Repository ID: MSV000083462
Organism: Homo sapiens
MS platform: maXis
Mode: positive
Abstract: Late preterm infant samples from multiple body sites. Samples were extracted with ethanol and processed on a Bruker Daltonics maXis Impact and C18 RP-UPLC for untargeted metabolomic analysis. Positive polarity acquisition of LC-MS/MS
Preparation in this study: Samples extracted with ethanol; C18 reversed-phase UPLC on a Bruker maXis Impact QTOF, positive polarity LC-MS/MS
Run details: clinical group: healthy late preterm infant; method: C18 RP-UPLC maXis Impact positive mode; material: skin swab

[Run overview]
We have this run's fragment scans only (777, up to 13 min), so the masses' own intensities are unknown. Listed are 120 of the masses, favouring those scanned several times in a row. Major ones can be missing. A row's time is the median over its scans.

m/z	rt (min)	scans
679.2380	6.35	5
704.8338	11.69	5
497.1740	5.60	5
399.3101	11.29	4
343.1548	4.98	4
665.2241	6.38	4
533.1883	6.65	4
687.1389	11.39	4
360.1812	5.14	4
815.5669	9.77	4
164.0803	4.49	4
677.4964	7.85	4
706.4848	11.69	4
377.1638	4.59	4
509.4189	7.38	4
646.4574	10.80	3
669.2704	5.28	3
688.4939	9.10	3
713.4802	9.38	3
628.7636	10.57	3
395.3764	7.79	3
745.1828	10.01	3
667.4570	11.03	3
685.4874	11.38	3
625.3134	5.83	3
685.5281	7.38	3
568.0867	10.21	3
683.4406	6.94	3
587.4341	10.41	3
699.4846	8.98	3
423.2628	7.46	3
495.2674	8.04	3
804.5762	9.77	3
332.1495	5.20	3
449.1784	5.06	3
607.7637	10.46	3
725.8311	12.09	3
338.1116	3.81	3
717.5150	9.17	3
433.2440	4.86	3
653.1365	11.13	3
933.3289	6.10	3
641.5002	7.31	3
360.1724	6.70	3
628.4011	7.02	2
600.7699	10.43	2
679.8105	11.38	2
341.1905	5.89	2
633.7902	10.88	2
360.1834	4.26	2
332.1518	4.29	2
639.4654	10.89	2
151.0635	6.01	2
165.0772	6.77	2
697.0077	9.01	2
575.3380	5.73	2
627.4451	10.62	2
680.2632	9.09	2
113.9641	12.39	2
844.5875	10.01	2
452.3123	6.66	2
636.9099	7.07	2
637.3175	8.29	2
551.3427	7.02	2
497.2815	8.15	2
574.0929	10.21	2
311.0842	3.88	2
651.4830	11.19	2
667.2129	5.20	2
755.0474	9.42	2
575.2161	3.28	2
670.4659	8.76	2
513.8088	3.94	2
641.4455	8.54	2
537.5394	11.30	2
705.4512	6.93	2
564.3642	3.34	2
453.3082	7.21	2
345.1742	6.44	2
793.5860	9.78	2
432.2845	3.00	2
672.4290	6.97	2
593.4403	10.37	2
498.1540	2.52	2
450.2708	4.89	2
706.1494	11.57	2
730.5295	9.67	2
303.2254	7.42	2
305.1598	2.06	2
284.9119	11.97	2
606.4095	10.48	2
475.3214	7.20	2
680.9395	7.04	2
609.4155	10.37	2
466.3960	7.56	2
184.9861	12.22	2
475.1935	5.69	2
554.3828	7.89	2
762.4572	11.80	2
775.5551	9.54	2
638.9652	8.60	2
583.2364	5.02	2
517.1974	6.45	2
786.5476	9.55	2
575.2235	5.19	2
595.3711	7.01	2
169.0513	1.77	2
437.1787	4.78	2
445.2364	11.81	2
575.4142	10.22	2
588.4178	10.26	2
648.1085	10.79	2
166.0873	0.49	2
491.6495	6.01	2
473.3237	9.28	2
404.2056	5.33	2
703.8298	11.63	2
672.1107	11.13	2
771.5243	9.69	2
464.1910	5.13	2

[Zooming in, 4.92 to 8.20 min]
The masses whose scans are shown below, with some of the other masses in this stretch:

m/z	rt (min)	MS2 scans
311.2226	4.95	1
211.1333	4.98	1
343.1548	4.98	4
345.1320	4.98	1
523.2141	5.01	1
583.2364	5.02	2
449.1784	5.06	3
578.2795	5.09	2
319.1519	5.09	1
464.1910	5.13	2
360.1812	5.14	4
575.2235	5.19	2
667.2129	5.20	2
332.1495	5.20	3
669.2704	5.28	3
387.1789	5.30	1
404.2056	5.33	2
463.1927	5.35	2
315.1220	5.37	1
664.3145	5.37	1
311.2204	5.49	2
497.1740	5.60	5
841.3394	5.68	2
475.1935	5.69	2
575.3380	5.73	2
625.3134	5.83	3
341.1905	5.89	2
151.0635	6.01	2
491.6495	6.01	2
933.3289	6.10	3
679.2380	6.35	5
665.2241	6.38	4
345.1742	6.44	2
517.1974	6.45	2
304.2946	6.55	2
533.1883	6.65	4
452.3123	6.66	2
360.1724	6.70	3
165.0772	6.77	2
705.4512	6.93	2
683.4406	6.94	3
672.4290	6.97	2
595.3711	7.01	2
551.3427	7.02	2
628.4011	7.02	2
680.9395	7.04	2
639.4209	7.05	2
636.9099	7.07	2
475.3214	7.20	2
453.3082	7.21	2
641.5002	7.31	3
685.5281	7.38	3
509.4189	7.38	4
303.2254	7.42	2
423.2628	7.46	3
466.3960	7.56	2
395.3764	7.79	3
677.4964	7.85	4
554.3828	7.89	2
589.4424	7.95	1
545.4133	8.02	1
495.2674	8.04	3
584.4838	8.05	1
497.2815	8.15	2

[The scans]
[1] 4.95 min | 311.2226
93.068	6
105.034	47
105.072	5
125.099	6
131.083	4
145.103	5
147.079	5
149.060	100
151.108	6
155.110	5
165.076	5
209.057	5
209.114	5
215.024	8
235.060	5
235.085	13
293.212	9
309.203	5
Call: Likely formula C18H30O4 ([M+H]+, ion C18H31O4+). Estimated probability 0.76.
Peak assignments: 293.212 C18H29O3+ (loss of H2O); 149.060 C9H9O2+; 147.079 C10H11O+; 145.103 C11H13+; 105.072 C8H9+; 105.034 C7H5O+

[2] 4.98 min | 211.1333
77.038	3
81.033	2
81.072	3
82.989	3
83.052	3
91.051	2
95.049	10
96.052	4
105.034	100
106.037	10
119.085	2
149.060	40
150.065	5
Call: Likely formula C12H18O3 ([M+H]+, ion C12H19O3+). Estimated probability 0.85.
Peak assignments: 149.060 C9H9O2+; 105.034 C7H5O+; 95.049 C6H7O+

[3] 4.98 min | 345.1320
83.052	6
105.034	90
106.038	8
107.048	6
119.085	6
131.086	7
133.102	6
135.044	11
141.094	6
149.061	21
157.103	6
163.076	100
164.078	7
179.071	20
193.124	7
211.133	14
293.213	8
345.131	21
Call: Tentative formulas, best first: C14H21N2O8+ 0.08.

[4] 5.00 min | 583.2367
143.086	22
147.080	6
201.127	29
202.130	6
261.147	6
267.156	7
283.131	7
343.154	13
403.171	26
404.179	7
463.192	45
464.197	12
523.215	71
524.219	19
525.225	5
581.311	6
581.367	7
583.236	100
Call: Best ion formula, uncertain: C26H40NaO13+. Estimated probability 0.58.
Peak assignments: 583.236 C26H40NaO13+ (precursor); 523.215 C24H36NaO11+ (loss of C2H4O2); 403.171 C20H28NaO7+; 343.154 C18H24NaO5+; 147.080 C10H11O+; 143.086 C11H11+

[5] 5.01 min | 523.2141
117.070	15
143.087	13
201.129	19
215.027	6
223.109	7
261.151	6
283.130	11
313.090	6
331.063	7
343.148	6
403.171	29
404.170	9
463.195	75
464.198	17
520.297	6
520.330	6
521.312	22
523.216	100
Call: Likely formula C24H36O11 ([M+Na]+, ion C24H36NaO11+). Estimated probability 0.90.
Peak assignments: 523.216 C24H36NaO11+ (precursor); 463.195 C22H32NaO9+ (loss of C2H4O2); 261.151 C16H21O3+; 223.109 C14H16NaO+; 201.129 C14H17O+; 143.087 C11H11+; 117.070 C9H9+

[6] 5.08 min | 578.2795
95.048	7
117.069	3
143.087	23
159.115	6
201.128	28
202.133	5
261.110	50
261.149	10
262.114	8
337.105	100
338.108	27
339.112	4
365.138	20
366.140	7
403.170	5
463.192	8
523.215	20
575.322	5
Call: The ion is C26H44NO13+. A better scan would help confirm this. Estimated probability 0.93.
Peak assignments: 463.192 C24H31O9+; 261.149 C16H21O3+; 261.110 C15H17O4+; 201.128 C14H17O+; 159.115 C12H15+; 143.087 C11H11+; 95.048 C6H7O+

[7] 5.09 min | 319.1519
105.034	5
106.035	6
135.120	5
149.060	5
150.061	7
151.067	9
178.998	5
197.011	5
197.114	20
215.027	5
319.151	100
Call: Likely formula C16H24O5 ([M+Na]+, ion C16H24NaO5+).

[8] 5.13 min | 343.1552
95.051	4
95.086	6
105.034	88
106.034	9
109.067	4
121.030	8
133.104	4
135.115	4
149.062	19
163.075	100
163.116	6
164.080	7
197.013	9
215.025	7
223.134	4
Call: Tentatively Di(propylene glycol) dibenzoate, CC(COCC(C)OC(=O)c1ccccc1)OC(=O)c1ccccc1 (C20H22O5, [M+H]+). Estimated probability 0.59.
Peak assignments: 163.075 C10H11O2+; 135.115 C10H15+; 121.030 C7H5O2+; 105.034 C7H5O+; 95.086 C7H11+; 95.051 C6H7O+
Candidates for C20H22O5 [M+H]+, with the chance of each: 0.59 Di(propylene glycol) dibenzoate, CC(COCC(C)OC(=O)c1ccccc1)OC(=O)c1ccccc1; 0.11 2-(2-benzoyloxypropoxy)propyl benzoate, CC(COC(=O)c1ccccc1)OCC(C)OC(=O)c1ccccc1; 0.10 3-(3-benzoyloxypropoxy)propyl benzoate, O=C(OCCCOCCCOC(=O)c1ccccc1)c1ccccc1; 0.09 2-(1-benzoyloxypropan-2-yloxy)propyl benzoate, CC(COC(=O)c1ccccc1)OC(C)COC(=O)c1ccccc1; 0.11 something else

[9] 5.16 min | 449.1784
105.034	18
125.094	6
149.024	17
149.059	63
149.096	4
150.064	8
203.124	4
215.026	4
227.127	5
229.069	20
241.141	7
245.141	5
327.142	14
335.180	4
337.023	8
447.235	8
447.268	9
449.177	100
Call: Best ion formula, uncertain: C21H30NaO9+. Estimated probability 0.51.
Peak assignments: 449.177 C21H30NaO9+ (precursor); 335.180 C17H28NaO5+; 245.141 C12H21O5+; 149.096 C10H13O+; 149.024 C8H5O3+; 125.094 C6H14NaO+; 105.034 C7H5O+

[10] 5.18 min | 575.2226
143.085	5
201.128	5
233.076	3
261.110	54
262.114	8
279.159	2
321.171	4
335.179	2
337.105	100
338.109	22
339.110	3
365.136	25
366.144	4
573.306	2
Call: Best ion formula, uncertain: C31H36NaO9+. Estimated probability 0.60.

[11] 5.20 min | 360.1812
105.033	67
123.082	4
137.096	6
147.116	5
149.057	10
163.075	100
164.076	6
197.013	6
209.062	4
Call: Tentatively Di(propylene glycol) dibenzoate, CC(COCC(C)OC(=O)c1ccccc1)OC(=O)c1ccccc1 (C20H22O5, [M+NH4]+). Estimated probability 0.62.
Peak assignments: 163.075 C10H11O2+; 147.116 C11H15+; 137.096 C9H13O+; 123.082 C8H11O+; 105.033 C7H5O+
Candidates for C20H22O5 [M+NH4]+, with the chance of each: 0.62 Di(propylene glycol) dibenzoate, CC(COCC(C)OC(=O)c1ccccc1)OC(=O)c1ccccc1; 0.14 2-(2-benzoyloxypropoxy)propyl benzoate, CC(COC(=O)c1ccccc1)OCC(C)OC(=O)c1ccccc1; 0.06 2-(1-benzoyloxypropan-2-yloxy)propyl benzoate, CC(COC(=O)c1ccccc1)OC(C)COC(=O)c1ccccc1; 0.04 3-(3-benzoyloxypropoxy)propyl benzoate, O=C(OCCCOCCCOC(=O)c1ccccc1)c1ccccc1; 0.14 something else

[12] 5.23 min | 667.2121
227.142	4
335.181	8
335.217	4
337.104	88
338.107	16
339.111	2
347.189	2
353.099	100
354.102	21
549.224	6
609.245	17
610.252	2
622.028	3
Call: Tentative formulas, best first: C28H35N4O15+ 0.08.

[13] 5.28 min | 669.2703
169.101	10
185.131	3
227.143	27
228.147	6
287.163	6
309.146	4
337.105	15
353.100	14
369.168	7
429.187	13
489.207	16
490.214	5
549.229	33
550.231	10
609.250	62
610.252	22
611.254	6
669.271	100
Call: Best ion formula, uncertain: C30H46NaO15+. A better scan would help confirm this. Estimated probability 0.70.
Peak assignments: 669.271 C30H46NaO15+ (precursor); 609.250 C28H42NaO13+ (loss of C2H4O2); 489.207 C24H34NaO9+; 429.187 C22H30NaO7+; 369.168 C20H26NaO5+; 169.101 C13H13+

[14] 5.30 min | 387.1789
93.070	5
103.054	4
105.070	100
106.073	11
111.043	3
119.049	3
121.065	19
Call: Tentatively Cc1ccc(C2OC3COC(c4ccc(C)cc4)OC3C(C(O)CO)O2)cc1 (C22H26O6, [M+H]+). Estimated probability 0.51.
Peak assignments: 121.065 C8H9O+; 105.070 C8H9+; 93.070 C7H9+
Candidates for C22H26O6 [M+H]+, with the chance of each: 0.51 Cc1ccc(C2OC3COC(c4ccc(C)cc4)OC3C(C(O)CO)O2)cc1; 0.05 Cc1ccc(C2OCC(C3OC(c4ccc(C)cc4)OC3C(O)CO)O2)cc1; 0.04 Cc1ccc(C2OCC(C(O)C(O)C3COC(c4ccc(C)cc4)O3)O2)cc1; 0.40 something else

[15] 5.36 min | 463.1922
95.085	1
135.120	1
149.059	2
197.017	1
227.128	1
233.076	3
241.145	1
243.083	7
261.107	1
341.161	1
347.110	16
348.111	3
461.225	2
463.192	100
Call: Likely formula C22H32O9 ([M+Na]+, ion C22H32NaO9+). A better scan would help confirm this. Estimated probability 0.83.
Peak assignments: 463.192 C22H32NaO9+ (precursor); 347.110 C16H20NaO7+; 241.145 C13H21O4+

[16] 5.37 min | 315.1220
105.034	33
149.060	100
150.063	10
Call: [M+H]+ of C18H18O5, probably Diethylene glycol dibenzoate, O=C(OCCOCCOC(=O)c1ccccc1)c1ccccc1. A better scan would help confirm this. Estimated probability 0.81.
Peak assignments: 149.060 C9H9O2+; 105.034 C7H5O+ benzoyl
Candidates for C18H18O5 [M+H]+, with the chance of each: 0.81 Diethylene glycol dibenzoate, O=C(OCCOCCOC(=O)c1ccccc1)c1ccccc1; 0.19 something else

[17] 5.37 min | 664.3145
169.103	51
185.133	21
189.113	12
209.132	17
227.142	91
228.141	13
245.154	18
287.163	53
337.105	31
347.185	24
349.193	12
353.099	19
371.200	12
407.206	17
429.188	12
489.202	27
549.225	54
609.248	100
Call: Best ion formula, uncertain: C30H50NO15+. Another ion of the same compound would help confirm this. Estimated probability 0.67.
Peak assignments: 549.225 C24H37O14+; 489.202 C22H33O12+; 407.206 C22H31O7+; 349.193 C27H25+; 347.185 C20H27O5+; 287.163 C18H23O3+; 245.154 C16H21O2+; 228.141 C15H18NO+; 227.142 C16H19O+; 209.132 C16H17+; 189.113 C9H17O4+; 185.133 C14H17+; 169.103 C13H13+

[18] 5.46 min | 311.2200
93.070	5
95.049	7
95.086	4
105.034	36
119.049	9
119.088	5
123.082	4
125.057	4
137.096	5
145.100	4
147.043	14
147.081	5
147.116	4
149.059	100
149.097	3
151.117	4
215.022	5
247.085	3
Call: The ion is C18H31O4+. A better scan would help confirm this. Estimated probability 0.93.
Peak assignments: 149.059 C9H9O2+; 147.116 C11H15+; 147.081 C10H11O+; 147.043 C9H7O2+; 145.100 C11H13+; 137.096 C9H13O+; 119.049 C8H7O+; 105.034 C7H5O+; 95.049 C6H7O+; 93.070 C7H9+

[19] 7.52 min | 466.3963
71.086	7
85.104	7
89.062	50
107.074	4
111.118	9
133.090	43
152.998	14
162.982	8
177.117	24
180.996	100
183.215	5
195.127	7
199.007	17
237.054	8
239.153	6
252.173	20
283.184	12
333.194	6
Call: Small ions: 111.118 C8H15+, 71.086 C5H11+.

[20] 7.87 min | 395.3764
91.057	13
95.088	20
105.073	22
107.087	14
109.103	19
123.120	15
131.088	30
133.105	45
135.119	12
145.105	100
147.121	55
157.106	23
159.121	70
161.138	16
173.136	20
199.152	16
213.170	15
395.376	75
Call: Small ions: 109.103 C8H13+, 107.087 C8H11+.

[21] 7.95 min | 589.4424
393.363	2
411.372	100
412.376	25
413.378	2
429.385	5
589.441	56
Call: Tentative formulas, best first: C31H61N2O8+ 0.10.

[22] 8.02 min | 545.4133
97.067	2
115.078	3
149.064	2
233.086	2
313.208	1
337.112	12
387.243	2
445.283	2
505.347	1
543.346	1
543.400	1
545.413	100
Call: Best ion formula, uncertain: C32H58NaO5+. Another ion of the same compound would help confirm this.

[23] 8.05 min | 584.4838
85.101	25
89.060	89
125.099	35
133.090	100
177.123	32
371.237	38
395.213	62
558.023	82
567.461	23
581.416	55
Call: Precursor loses NH3 to 567.461. Small ions: 89.060 C4H9O2+, 85.101 C6H13+.

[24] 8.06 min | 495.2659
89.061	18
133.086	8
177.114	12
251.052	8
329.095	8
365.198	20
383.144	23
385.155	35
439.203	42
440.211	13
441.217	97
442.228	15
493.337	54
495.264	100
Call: Likely formula C30H39O4P ([M+H]+, ion C30H40O4P+). A better scan would help confirm this. Estimated probability 0.77.
Peak assignments: 495.264 C30H40O4P+ (precursor); 441.217 C26H34O4P+ (loss of C4H6); 439.203 C26H32O4P+ (loss of C4H8); 385.155 C22H26O4P+; 383.144 C22H24O4P+; 329.095 C18H18O4P+
Candidates for C30H39O4P [M+H]+, with the chance of each: 0.33 tris(4-tert-butylphenyl) phosphate, CC(C)(C)c1ccc(OP(=O)(Oc2ccc(C(C)(C)C)cc2)Oc2ccc(C(C)(C)C)cc2)cc1; 0.10 tris[4-(2-methylpropyl)phenyl] phosphate, CC(C)Cc1ccc(OP(=O)(Oc2ccc(CC(C)C)cc2)Oc2ccc(CC(C)C)cc2)cc1; 0.57 something else

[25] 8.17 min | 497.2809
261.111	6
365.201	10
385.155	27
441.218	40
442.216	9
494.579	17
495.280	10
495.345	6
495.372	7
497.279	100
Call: Tentatively bis(2,4-ditert-butylphenyl) hydrogen phosphate, CC(C)(C)c1ccc(OP(=O)(O)Oc2ccc(C(C)(C)C)cc2C(C)(C)C)c(C(C)(C)C)c1 (C28H43O4P, [M+Na]+). Another ion of the same compound would help confirm this. Estimated probability 0.54.
Peak assignments: 497.279 C28H43NaO4P+ (precursor); 441.218 C24H35NaO4P+ (loss of C4H8); 385.155 C20H27NaO4P+

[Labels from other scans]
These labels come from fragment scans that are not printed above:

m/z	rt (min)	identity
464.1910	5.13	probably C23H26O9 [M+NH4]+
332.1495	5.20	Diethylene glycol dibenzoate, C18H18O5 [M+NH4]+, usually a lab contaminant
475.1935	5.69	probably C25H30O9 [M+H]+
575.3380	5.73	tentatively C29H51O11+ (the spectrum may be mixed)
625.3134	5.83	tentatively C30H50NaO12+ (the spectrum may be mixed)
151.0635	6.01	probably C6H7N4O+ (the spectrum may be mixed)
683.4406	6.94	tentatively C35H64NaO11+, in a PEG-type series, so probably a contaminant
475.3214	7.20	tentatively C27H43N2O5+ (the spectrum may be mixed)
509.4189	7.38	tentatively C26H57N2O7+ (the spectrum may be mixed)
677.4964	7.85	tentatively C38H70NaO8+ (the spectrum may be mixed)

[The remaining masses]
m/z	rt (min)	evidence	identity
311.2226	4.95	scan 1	probably C18H30O4 [M+H]+
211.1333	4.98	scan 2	probably C12H18O3 [M+H]+
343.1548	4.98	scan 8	tentatively Di(propylene glycol) dibenzoate, C20H22O5 [M+H]+, usually a lab contaminant
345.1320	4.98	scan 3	unknown
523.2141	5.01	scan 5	probably C24H36O11 [M+Na]+
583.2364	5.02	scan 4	tentatively C26H40NaO13+
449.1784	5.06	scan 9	tentatively C21H30NaO9+
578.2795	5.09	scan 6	probably C26H44NO13+
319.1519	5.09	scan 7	probably C16H24O5 [M+Na]+
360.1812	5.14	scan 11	tentatively Di(propylene glycol) dibenzoate, C20H22O5 [M+NH4]+, usually a lab contaminant
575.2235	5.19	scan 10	tentatively C31H36NaO9+
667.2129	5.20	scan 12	unknown
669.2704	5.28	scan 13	tentatively C30H46NaO15+
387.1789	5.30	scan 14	tentatively Cc1ccc(C2OC3COC(c4ccc(C)cc4)OC3C(C(O)CO)O2)cc1, C22H26O6 [M+H]+
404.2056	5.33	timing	probably [M+NH4]+ of the molecule that gives 387.1789 (C22H26O6)
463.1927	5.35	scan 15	probably C22H32O9 [M+Na]+
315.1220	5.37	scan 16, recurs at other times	likely Diethylene glycol dibenzoate, C18H18O5 [M+H]+, usually a lab contaminant (perhaps background, or a peak's tail)
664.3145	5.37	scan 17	tentatively C30H50NO15+
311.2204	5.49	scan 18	probably C18H31O4+
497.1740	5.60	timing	probably [M+Na]+ of the molecule that gives 475.1935 (C25H30O9)
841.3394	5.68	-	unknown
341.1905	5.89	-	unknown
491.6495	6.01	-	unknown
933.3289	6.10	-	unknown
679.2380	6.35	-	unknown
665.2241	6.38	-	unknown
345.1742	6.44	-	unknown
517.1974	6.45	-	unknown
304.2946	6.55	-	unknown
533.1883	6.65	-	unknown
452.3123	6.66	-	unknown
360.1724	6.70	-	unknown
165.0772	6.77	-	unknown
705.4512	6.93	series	probably a PEG-type polymer or detergent, one of a series 44.026 Da apart in neutral mass
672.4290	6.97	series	probably a PEG-type polymer or detergent, one of a series 44.026 Da apart in neutral mass
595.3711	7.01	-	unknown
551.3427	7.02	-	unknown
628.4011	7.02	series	probably a PEG-type polymer or detergent, one of a series 44.026 Da apart in neutral mass
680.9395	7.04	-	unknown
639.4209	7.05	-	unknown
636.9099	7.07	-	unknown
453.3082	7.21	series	probably a PEG-type polymer or detergent, one of a series 44.026 Da apart in neutral mass
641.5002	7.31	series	probably a PEG-type polymer or detergent, one of a series 44.026 Da apart in neutral mass
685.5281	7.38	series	probably a PEG-type polymer or detergent, one of a series 44.026 Da apart in neutral mass
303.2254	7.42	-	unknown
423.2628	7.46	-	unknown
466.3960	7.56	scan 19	unknown
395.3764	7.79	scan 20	unknown
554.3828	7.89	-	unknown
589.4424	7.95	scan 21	unknown
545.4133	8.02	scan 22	tentatively C32H58NaO5+
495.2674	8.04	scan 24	probably C30H39O4P [M+H]+
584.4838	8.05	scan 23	unknown
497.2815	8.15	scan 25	tentatively bis(2,4-ditert-butylphenyl) hydrogen phosphate, C28H43O4P [M+Na]+, usually a lab contaminant

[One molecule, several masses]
- At 5.30 min, 2 masses probably come from one molecule, tentatively Cc1ccc(C2OC3COC(c4ccc(C)cc4)OC3C(C(O)CO)O2)cc1 (C22H26O6): 387.1789 [M+H]+ and 404.2056 [M+NH4]+.
- At 5.69 min, 2 masses probably come from one molecule, C25H30O9: 475.1935 [M+H]+ and 497.1740 [M+Na]+.